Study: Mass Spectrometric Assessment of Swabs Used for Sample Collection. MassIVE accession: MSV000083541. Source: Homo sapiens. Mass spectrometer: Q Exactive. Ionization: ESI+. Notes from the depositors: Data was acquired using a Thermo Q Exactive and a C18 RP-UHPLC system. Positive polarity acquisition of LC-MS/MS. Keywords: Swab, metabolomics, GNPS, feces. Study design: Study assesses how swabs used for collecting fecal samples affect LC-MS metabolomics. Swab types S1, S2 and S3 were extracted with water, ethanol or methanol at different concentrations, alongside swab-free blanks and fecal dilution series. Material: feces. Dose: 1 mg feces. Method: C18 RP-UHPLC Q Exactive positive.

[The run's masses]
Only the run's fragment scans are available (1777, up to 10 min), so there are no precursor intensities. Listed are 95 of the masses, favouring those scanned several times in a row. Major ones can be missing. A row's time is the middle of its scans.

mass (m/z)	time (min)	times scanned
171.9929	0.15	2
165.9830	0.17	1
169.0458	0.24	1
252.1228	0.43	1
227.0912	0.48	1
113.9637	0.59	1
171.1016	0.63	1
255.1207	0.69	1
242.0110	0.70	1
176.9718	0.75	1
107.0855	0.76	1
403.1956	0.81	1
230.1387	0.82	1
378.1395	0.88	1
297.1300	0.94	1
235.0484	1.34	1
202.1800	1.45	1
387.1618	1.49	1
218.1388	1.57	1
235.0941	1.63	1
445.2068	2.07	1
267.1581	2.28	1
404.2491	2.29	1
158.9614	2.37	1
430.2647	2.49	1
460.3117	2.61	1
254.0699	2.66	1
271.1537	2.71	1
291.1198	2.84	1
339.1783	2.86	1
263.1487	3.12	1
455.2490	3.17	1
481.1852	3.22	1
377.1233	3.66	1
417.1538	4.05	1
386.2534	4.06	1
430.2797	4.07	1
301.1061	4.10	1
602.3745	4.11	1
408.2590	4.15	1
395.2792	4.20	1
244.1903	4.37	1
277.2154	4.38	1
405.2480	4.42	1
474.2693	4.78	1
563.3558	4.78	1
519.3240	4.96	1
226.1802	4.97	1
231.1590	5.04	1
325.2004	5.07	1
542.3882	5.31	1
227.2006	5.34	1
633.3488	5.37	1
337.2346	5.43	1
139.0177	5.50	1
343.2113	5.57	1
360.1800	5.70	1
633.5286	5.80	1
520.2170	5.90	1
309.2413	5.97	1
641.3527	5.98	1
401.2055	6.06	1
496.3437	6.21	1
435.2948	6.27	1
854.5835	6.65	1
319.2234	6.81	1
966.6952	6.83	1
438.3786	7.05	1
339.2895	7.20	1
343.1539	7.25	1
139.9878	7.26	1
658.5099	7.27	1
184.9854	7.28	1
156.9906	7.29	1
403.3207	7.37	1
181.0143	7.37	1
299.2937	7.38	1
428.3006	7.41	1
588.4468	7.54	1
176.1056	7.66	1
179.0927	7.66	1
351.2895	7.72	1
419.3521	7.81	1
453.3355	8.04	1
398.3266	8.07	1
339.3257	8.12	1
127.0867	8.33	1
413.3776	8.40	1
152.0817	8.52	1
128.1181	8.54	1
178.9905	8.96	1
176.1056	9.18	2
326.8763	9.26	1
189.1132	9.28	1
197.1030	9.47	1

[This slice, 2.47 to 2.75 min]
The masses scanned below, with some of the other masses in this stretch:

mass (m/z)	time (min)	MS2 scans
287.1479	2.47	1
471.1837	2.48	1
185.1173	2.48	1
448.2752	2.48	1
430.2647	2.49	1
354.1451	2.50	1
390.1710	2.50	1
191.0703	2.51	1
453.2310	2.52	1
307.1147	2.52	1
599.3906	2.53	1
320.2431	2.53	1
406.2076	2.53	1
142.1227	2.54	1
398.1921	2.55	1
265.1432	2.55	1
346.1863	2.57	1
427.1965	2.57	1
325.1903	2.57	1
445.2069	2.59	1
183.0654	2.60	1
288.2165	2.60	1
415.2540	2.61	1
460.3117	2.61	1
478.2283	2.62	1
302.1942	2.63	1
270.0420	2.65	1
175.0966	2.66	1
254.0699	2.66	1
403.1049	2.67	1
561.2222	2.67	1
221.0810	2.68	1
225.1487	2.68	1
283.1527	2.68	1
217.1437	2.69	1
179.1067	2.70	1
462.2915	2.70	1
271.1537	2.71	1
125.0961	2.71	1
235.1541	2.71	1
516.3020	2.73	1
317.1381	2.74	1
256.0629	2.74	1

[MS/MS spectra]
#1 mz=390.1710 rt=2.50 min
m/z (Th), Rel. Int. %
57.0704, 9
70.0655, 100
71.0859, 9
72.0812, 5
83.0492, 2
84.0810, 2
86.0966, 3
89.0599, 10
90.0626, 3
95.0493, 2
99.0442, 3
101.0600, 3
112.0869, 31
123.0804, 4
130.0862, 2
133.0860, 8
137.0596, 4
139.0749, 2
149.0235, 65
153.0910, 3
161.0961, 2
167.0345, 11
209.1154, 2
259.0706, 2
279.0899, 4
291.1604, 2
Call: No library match. Formula: undetermined. By mass alone: 89.0599 C4H9O2+, 72.0812 C4H10N+, 71.0859 C5H11+, 70.0655 C4H8N+, 57.0704 C4H9+.

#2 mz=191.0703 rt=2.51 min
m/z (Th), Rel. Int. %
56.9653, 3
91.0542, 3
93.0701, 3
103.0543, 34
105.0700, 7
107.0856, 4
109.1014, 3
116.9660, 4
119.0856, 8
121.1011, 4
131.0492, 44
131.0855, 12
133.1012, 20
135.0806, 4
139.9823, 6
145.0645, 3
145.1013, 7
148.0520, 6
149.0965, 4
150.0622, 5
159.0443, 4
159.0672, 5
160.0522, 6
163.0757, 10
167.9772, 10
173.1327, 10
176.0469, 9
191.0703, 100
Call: Composition C11H11O3+; not identified further. May be an in-source fragment. Confidence 1.00.
Peak assignments: m/z 191.0703 C11H11O3+ precursor; m/z 176.0469 C10H8O3+•; m/z 163.0757 C10H11O2+ loss of CO; m/z 160.0522 C10H8O2+•; m/z 159.0443 C10H7O2+ loss of CH4O; m/z 148.0520 C9H8O2+•; m/z 145.0645 C10H9O+ loss of CH2O2; m/z 135.0806 C9H11O+ loss of C2O2; m/z 131.0492 C9H7O+ loss of C2H4O2; m/z 119.0856 C9H11+ loss of C2O3; m/z 107.0856 C8H11+ loss of C3O3; m/z 105.0700 C8H9+ loss of C3H2O3; m/z 103.0543 C8H7+ loss of C3H4O3; m/z 93.0701 C7H9+ loss of C4H2O3; m/z 91.0542 C7H7+

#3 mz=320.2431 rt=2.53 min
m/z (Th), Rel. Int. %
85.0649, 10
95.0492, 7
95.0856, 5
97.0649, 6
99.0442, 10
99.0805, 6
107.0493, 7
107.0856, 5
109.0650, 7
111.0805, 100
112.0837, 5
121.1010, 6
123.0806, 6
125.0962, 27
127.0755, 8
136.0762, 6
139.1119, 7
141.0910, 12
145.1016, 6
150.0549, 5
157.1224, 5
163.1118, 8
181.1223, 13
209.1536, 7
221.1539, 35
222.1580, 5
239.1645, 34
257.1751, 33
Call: C16H34NO5+; most likely C16H30O5 as [M+NH4]+. No structure assigned. Confidence 0.87.
Peak assignments: m/z 257.1751 C14H25O4+; m/z 239.1645 C14H23O3+; m/z 221.1539 C14H21O2+; m/z 209.1536 C13H21O2+; m/z 163.1118 C11H15O+; m/z 157.1224 C9H17O2+; m/z 145.1016 C11H13+; m/z 141.0910 C8H13O2+; m/z 139.1119 C9H15O+; m/z 127.0755 C7H11O2+; m/z 125.0962 C8H13O+; m/z 123.0806 C8H11O+; m/z 121.1010 C9H13+; m/z 111.0805 C7H11O+; m/z 109.0650 C7H9O+; m/z 107.0856 C8H11+; m/z 107.0493 C7H7O+; m/z 99.0805 C6H11O+; m/z 99.0442 C5H7O2+; m/z 97.0649 C6H9O+; m/z 95.0856 C7H11+; m/z 95.0492 C6H7O+; m/z 85.0649 C5H9O+

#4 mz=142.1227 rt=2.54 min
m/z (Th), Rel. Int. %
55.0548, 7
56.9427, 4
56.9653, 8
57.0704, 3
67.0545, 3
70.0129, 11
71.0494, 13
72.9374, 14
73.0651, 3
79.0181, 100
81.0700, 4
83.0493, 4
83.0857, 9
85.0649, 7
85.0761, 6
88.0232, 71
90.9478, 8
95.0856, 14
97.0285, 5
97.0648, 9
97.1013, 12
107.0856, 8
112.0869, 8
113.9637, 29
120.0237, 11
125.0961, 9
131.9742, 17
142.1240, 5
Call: Tentative composition C8H16NO+. May be an in-source fragment. Some main peaks are unassigned, so the spectrum may be mixed.

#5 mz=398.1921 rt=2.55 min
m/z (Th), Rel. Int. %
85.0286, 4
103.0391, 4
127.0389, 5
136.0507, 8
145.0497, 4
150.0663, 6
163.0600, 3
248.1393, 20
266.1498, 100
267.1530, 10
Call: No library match. Ranked ion formulas (unconfirmed): C18H28N3O7+, score 0.31. Precursor loses C5H8O4 to 266.1498.

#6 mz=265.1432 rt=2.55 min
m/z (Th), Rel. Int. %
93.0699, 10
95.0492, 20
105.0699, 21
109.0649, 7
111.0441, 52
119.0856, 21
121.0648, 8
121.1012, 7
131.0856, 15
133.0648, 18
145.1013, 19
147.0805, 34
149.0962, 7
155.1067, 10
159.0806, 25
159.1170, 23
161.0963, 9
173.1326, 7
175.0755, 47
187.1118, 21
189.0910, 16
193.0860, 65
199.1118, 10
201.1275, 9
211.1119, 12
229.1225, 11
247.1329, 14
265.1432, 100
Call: Composition C15H21O4+; not identified further. Confidence 1.00.
Peak assignments: m/z 265.1432 C15H21O4+ precursor; m/z 247.1329 C15H19O3+ loss of H2O; m/z 229.1225 C15H17O2+ loss of 2 H2O; m/z 211.1119 C15H15O+ loss of 3 H2O; m/z 201.1275 C14H17O+ loss of CH2O2 + H2O; m/z 199.1118 C14H15O+; m/z 193.0860 C11H13O3+ loss of C4H8O; m/z 189.0910 C12H13O2+ loss of C3H8O2; m/z 187.1118 C13H15O+ loss of C2H6O3; m/z 175.0755 C11H11O2+ loss of C4H10O2; m/z 173.1326 C13H17+ loss of C2H4O4; m/z 161.0963 C11H13O+; m/z 159.1170 C12H15+; m/z 159.0806 C11H11O+; m/z 155.1067 C9H15O2+; m/z 149.0962 C10H13O+; m/z 147.0805 C10H11O+; m/z 145.1013 C11H13+; m/z 133.0648 C9H9O+; m/z 131.0856 C10H11+; m/z 121.1012 C9H13+; m/z 121.0648 C8H9O+; m/z 119.0856 C9H11+; m/z 111.0441 C6H7O2+; m/z 109.0649 C7H9O+; m/z 105.0699 C8H9+; m/z 95.0492 C6H7O+; m/z 93.0699 C7H9+

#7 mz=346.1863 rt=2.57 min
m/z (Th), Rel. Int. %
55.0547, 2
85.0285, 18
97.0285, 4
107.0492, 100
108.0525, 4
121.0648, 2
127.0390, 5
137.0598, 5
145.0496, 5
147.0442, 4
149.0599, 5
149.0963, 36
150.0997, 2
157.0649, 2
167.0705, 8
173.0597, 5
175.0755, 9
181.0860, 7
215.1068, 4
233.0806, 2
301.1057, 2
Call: [M+NH4]+ of C16H24O7; a weak lead is Rhododendrin, CC(CCc1ccc(O)cc1)OC1OC(CO)C(O)C(O)C1O or something close to it. Confidence 0.68.
Peak assignments: m/z 181.0860 C10H13O3+; m/z 175.0755 C11H11O2+; m/z 173.0597 C11H9O2+; m/z 167.0705 C9H11O3+; m/z 149.0963 C10H13O+; m/z 149.0599 C9H9O2+; m/z 147.0442 C9H7O2+; m/z 145.0496 C6H9O4+; m/z 137.0598 C8H9O2+; m/z 127.0390 C6H7O3+; m/z 107.0492 C7H7O+; m/z 85.0285 C4H5O2+

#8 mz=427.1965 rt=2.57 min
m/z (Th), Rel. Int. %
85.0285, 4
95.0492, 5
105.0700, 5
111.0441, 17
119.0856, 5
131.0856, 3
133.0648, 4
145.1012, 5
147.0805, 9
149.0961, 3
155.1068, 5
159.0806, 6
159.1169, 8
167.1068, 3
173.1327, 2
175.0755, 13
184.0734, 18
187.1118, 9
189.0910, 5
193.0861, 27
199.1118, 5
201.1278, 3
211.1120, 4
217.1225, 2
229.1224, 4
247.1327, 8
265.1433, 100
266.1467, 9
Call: Reads as calcium adduct ion (CaC18H33N3O6+). Confidence 0.51.

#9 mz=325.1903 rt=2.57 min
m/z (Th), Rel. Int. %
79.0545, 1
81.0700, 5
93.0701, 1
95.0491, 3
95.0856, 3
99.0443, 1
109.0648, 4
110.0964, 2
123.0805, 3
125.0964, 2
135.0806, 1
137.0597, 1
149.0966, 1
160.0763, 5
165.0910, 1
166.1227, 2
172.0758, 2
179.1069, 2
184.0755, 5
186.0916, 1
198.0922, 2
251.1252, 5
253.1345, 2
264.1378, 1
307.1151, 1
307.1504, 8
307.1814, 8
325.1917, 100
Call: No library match. Formula: undetermined. Precursor loses H2O to 307.1814. By mass alone: 149.0966 C10H13O+, 135.0806 C9H11O+, 125.0964 C8H13O+, 110.0964 C7H12N+, 99.0443 C5H7O2+, 95.0856 C7H11+, 93.0701 C7H9+, 81.0700 C6H9+, 79.0545 C6H7+.

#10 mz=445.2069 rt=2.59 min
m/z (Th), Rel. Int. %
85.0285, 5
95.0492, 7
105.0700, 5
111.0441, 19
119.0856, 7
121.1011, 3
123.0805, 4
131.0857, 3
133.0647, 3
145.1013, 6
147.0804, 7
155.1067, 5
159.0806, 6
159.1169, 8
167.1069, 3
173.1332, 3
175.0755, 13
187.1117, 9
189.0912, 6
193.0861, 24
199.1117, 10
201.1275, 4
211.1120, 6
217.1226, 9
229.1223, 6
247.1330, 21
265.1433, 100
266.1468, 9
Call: Level 2: C21H32O10 | [M+H]+ | C(=O)(O)C=C(C)C=CC1(O)C2(C)COC1(C)CC(OC1OC(CO)C(O)C(O)C1O)C2 Isomers are not excluded.
Peak assignments: m/z 265.1433 C15H21O4+; m/z 247.1330 C15H19O3+; m/z 229.1223 C15H17O2+; m/z 217.1226 C14H17O2+; m/z 211.1120 C15H15O+; m/z 201.1275 C14H17O+; m/z 199.1117 C14H15O+; m/z 193.0861 C11H13O3+; m/z 189.0912 C12H13O2+; m/z 187.1117 C13H15O+; m/z 175.0755 C11H11O2+; m/z 173.1332 C13H17+; m/z 159.1169 C12H15+; m/z 159.0806 C11H11O+; m/z 147.0804 C10H11O+; m/z 145.1013 C11H13+; m/z 133.0647 C9H9O+; m/z 131.0857 C10H11+; m/z 123.0805 C8H11O+; m/z 119.0856 C9H11+; m/z 111.0441 C6H7O2+; m/z 105.0700 C8H9+; m/z 95.0492 C6H7O+; m/z 85.0285 C4H5O2+

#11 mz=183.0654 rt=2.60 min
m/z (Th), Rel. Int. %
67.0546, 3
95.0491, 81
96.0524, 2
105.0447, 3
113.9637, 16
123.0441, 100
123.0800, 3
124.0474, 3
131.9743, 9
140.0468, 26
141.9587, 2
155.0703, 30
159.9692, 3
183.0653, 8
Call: C9H10O4, seen as [M+H]+. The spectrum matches Syringaldehyde, c1c(C=O)cc(OC)c(O)c1OC (MSI level 2). No standard was run, so an isomer is possible.
Peak assignments: m/z 183.0653 C9H11O4+ precursor; m/z 155.0703 C8H11O3+ loss of CO; m/z 140.0468 C7H8O3+•; m/z 123.0441 C7H7O2+ loss of C2H4O2; m/z 95.0491 C6H7O+ loss of C3H4O3; m/z 67.0546 C5H7+

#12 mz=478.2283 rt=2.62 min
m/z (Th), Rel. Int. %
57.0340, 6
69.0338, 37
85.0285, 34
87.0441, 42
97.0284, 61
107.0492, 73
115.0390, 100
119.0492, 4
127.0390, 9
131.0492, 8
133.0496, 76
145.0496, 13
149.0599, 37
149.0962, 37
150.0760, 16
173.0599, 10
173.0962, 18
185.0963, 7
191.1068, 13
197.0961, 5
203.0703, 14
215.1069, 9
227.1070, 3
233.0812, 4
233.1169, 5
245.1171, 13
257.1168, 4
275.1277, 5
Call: [M+NH4]+ of C21H32O11; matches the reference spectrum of CC(CCc1ccc(O)cc1)OC1OC(COC2OCC(O)(CO)C2O)C(O)C(O)C1O. Regioisomers cannot be ruled out by MS2.
Peak assignments: m/z 245.1171 C15H17O3+; m/z 233.1169 C14H17O3+; m/z 233.0812 C13H13O4+; m/z 227.1070 C15H15O2+; m/z 215.1069 C14H15O2+; m/z 203.0703 C12H11O3+; m/z 197.0961 C14H13O+; m/z 191.1068 C12H15O2+; m/z 185.0963 C13H13O+; m/z 173.0962 C12H13O+; m/z 173.0599 C11H9O2+; m/z 150.0760 C5H12NO4+; m/z 149.0962 C10H13O+; m/z 149.0599 C9H9O2+; m/z 145.0496 C6H9O4+; m/z 133.0496 C5H9O4+; m/z 131.0492 C9H7O+; m/z 127.0390 C6H7O3+; m/z 119.0492 C8H7O+; m/z 115.0390 C5H7O3+; m/z 107.0492 C7H7O+; m/z 97.0284 C5H5O2+; m/z 87.0441 C4H7O2+; m/z 85.0285 C4H5O2+; m/z 69.0338 C4H5O+; m/z 57.0340 C3H5O+

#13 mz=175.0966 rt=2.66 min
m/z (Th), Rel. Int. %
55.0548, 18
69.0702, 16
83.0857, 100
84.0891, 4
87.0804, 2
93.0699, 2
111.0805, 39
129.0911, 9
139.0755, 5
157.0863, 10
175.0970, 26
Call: Neutral formula C8H14O4 ([M+H]+); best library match Suberic acid, SMILES O=C(O)CCCCCCC(=O)O.
Peak assignments: m/z 175.0970 C8H15O4+ precursor; m/z 157.0863 C8H13O3+ loss of H2O; m/z 139.0755 C8H11O2+ loss of 2 H2O; m/z 129.0911 C7H13O2+ loss of CH2O2; m/z 111.0805 C7H11O+ loss of CH2O2 + H2O; m/z 93.0699 C7H9+; m/z 87.0804 C5H11O+ loss of C3H4O3; m/z 83.0857 C6H11+ loss of C2H4O4; m/z 69.0702 C5H9+; m/z 55.0548 C4H7+

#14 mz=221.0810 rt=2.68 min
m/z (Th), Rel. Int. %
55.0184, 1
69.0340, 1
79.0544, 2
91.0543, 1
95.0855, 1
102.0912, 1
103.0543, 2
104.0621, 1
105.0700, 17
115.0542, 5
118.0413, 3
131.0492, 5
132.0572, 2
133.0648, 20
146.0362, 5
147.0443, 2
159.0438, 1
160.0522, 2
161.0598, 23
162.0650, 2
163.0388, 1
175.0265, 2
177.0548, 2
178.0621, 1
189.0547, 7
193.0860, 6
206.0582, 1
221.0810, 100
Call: Level 3: related to the [M+H-H2O]+ ion of Sinapic acid, COc1cc(C=CC(=O)O)cc(OC)c1O, with +CH2 (+14.0157 Da). Ion formula C12H13O4+. Likely change: one more CH2 (methylated form or homolog). The link is tentative.
Peak assignments: m/z 221.0810 C12H13O4+ precursor; m/z 193.0860 C11H13O3+ loss of CO; m/z 189.0547 C11H9O3+ loss of CH4O; m/z 177.0548 C10H9O3+ loss of C2H4O; m/z 163.0388 C9H7O3+ loss of C3H6O; m/z 161.0598 C10H9O2+ loss of C2H4O2; m/z 159.0438 C10H7O2+ loss of C2H6O2; m/z 147.0443 C9H7O2+ loss of C3H6O2; m/z 146.0362 C9H6O2+•; m/z 133.0648 C9H9O+ loss of C3H4O3; m/z 131.0492 C9H7O+ loss of C3H6O3; m/z 118.0413 C8H6O+•; m/z 105.0700 C8H9+; m/z 103.0543 C8H7+; m/z 91.0543 C7H7+; m/z 79.0544 C6H7+; m/z 69.0340 C4H5O+; m/z 55.0184 C3H3O+

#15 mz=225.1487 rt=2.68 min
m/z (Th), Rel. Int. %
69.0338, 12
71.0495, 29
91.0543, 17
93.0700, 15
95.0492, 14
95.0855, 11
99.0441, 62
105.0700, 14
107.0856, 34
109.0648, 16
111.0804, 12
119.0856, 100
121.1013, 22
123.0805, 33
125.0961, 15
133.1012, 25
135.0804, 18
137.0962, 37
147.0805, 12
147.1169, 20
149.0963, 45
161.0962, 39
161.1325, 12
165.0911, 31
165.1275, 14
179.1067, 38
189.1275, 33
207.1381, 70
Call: Level 3: related to the [M+H]+ ion of 7-methylidene-10-oxo-4-propan-2-ylundec-5-enoic acid, C=C(C=CC(CCC(=O)O)C(C)C)CCC(C)=O, with -C2H4 (-28.0313 Da). Likely C13H20O3, observed as [M+H]+. Treat the relationship as a lead only.
Peak assignments: m/z 207.1381 C13H19O2+ loss of H2O; m/z 189.1275 C13H17O+ loss of 2 H2O; m/z 179.1067 C11H15O2+ loss of C2H6O; m/z 165.1275 C11H17O+ loss of C2H4O2; m/z 165.0911 C10H13O2+ loss of C3H8O; m/z 161.1325 C12H17+ loss of CH2O2 + H2O; m/z 161.0962 C11H13O+; m/z 149.0963 C10H13O+ loss of C3H8O2; m/z 147.1169 C11H15+ loss of C2H6O3; m/z 147.0805 C10H11O+; m/z 137.0962 C9H13O+ loss of C4H8O2; m/z 133.1012 C10H13+ loss of C3H8O3; m/z 123.0805 C8H11O+; m/z 121.1013 C9H13+; m/z 119.0856 C9H11+; m/z 111.0804 C7H11O+; m/z 109.0648 C7H9O+; m/z 107.0856 C8H11+; m/z 105.0700 C8H9+; m/z 99.0441 C5H7O2+; m/z 95.0855 C7H11+; m/z 95.0492 C6H7O+; m/z 93.0700 C7H9+; m/z 91.0543 C7H7+; m/z 69.0338 C4H5O+

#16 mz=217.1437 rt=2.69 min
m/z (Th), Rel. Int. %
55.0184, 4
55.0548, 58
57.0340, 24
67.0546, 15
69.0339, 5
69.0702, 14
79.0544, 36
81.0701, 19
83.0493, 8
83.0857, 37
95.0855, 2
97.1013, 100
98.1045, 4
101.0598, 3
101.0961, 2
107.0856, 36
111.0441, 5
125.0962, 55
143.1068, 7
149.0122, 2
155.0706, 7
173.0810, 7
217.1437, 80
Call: Composition C11H21O4+; not identified further. Confidence 1.00.
Peak assignments: m/z 217.1437 C11H21O4+ precursor; m/z 173.0810 C8H13O4+ loss of C3H8; m/z 155.0706 C8H11O3+; m/z 143.1068 C8H15O2+ loss of C3H6O2; m/z 125.0962 C8H13O+ loss of C3H8O3; m/z 111.0441 C6H7O2+; m/z 107.0856 C8H11+; m/z 97.1013 C7H13+; m/z 83.0857 C6H11+; m/z 83.0493 C5H7O+; m/z 81.0701 C6H9+; m/z 79.0544 C6H7+; m/z 69.0702 C5H9+; m/z 69.0339 C4H5O+; m/z 67.0546 C5H7+; m/z 57.0340 C3H5O+; m/z 55.0548 C4H7+; m/z 55.0184 C3H3O+

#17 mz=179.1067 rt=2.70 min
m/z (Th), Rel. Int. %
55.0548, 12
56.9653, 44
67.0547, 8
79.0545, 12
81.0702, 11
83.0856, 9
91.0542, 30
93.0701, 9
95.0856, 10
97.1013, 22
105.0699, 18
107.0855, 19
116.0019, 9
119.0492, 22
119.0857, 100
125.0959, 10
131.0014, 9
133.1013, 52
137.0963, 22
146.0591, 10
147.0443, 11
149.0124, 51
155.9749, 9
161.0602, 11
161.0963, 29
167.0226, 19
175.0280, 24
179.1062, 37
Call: Composition C11H15O2+; not identified further. May be an in-source fragment. Confidence 1.00.
Peak assignments: m/z 179.1062 C11H15O2+ precursor; m/z 161.0963 C11H13O+ loss of H2O; m/z 137.0963 C9H13O+ loss of C2H2O; m/z 133.1013 C10H13+ loss of CH2O2; m/z 125.0959 C8H13O+ loss of C3H2O; m/z 119.0857 C9H11+ loss of C2H4O2; m/z 119.0492 C8H7O+ loss of C3H8O; m/z 107.0855 C8H11+ loss of C3H4O2; m/z 105.0699 C8H9+ loss of C3H6O2; m/z 97.1013 C7H13+ loss of C4H2O2; m/z 95.0856 C7H11+ loss of C4H4O2; m/z 93.0701 C7H9+ loss of C4H6O2; m/z 91.0542 C7H7+ loss of C4H8O2; m/z 83.0856 C6H11+ loss of C5H4O2; m/z 81.0702 C6H9+ loss of C5H6O2; m/z 79.0545 C6H7+; m/z 67.0547 C5H7+; m/z 55.0548 C4H7+

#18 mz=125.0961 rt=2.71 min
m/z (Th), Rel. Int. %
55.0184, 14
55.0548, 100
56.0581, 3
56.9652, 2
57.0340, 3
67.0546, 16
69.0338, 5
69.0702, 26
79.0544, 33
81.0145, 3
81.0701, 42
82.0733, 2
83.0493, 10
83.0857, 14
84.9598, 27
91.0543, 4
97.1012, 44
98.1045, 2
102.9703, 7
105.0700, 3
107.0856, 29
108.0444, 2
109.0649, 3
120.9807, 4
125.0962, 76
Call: Composition C8H13O+; not identified further. May be an in-source fragment. Confidence 1.00.
Peak assignments: m/z 125.0962 C8H13O+ precursor; m/z 107.0856 C8H11+ loss of H2O; m/z 97.1012 C7H13+ loss of CO; m/z 83.0857 C6H11+ loss of C2H2O; m/z 83.0493 C5H7O+ loss of C3H6; m/z 81.0701 C6H9+ loss of C2H4O; m/z 79.0544 C6H7+ loss of C2H6O; m/z 69.0702 C5H9+ loss of C3H4O; m/z 69.0338 C4H5O+ loss of C4H8; m/z 67.0546 C5H7+ loss of C3H6O; m/z 55.0548 C4H7+ loss of C4H6O; m/z 55.0184 C3H3O+ loss of C5H10

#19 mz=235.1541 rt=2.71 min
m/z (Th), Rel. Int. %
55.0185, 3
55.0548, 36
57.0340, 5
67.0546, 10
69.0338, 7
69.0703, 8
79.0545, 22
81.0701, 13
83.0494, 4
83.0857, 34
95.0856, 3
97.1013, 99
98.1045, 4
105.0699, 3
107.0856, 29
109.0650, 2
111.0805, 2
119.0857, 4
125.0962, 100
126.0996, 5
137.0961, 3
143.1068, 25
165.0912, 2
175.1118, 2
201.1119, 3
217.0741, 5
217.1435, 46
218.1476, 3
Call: Tentatively the lipid MG 8:0;O (C11H22O5, [M+H]+). Confidence 0.77.
Peak assignments: m/z 217.1435 C11H21O4+ loss of H2O; m/z 143.1068 C8H15O2+ loss of C3H8O3; m/z 125.0962 C8H13O+; m/z 107.0856 C8H11+; m/z 97.1013 C7H13+; m/z 83.0857 C6H11+; m/z 81.0701 C6H9+; m/z 79.0545 C6H7+; m/z 69.0703 C5H9+; m/z 69.0338 C4H5O+; m/z 67.0546 C5H7+; m/z 57.0340 C3H5O+; m/z 55.0548 C4H7+

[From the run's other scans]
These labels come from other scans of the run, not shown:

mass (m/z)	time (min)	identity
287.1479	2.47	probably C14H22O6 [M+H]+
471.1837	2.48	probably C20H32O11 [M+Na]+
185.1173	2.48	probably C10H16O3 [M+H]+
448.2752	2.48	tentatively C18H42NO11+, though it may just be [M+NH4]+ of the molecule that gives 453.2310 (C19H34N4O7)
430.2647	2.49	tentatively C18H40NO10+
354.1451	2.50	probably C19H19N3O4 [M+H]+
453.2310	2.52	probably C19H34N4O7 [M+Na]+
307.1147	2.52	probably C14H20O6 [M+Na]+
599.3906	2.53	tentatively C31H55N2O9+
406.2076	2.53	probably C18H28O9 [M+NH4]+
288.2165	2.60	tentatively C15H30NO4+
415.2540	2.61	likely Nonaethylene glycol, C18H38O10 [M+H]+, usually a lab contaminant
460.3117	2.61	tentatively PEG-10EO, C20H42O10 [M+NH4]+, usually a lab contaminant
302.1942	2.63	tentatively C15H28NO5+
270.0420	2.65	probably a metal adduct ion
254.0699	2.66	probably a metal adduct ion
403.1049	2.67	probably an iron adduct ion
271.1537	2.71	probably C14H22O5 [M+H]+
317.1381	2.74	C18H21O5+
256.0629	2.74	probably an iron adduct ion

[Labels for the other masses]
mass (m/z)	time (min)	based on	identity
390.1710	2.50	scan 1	no label
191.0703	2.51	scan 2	C11H11O3+
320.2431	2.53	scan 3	probably C16H30O5 [M+NH4]+
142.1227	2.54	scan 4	tentatively C8H16NO+ (the spectrum may be mixed)
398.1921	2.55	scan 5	no label
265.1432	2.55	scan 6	C15H21O4+
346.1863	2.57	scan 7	tentatively Rhododendrin or an isomer, C16H24O7 [M+NH4]+
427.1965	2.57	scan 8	probably a calcium adduct ion
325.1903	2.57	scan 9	no label
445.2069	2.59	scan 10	putatively CC(C=CC1(O)C2(C)COC1(C)CC(OC1OC(CO)C(O)C(O)C1O)C2)=CC(=O)O or an isomer, C21H32O10 [M+H]+
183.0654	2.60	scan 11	putatively Syringaldehyde, C9H10O4 [M+H]+
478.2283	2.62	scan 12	putatively CC(CCc1ccc(O)cc1)OC1OC(COC2OCC(O)(CO)C2O)C(O)C(O)C1O or an isomer, C21H32O11 [M+NH4]+
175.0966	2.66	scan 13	putatively Suberic acid, C8H14O4 [M+H]+
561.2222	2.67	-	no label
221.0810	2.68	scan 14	C12H13O4+
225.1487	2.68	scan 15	probably C13H20O3 [M+H]+
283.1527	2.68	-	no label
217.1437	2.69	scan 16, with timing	probably [M+H-H2O]+ of the molecule that gives 235.1541 (tentatively MG 8:0;O)
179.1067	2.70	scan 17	C11H15O2+
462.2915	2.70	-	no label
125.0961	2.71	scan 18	C8H13O+
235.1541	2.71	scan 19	tentatively MG 8:0;O, C11H22O5 [M+H]+
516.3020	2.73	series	probably a PEG-type polymer or detergent, in a series with steps of C2H4O

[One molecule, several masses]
- At 2.71 min, 2 masses probably come from one molecule, tentatively MG 8:0;O (C11H22O5): 235.1541 [M+H]+ and 217.1437 [M+H-H2O]+.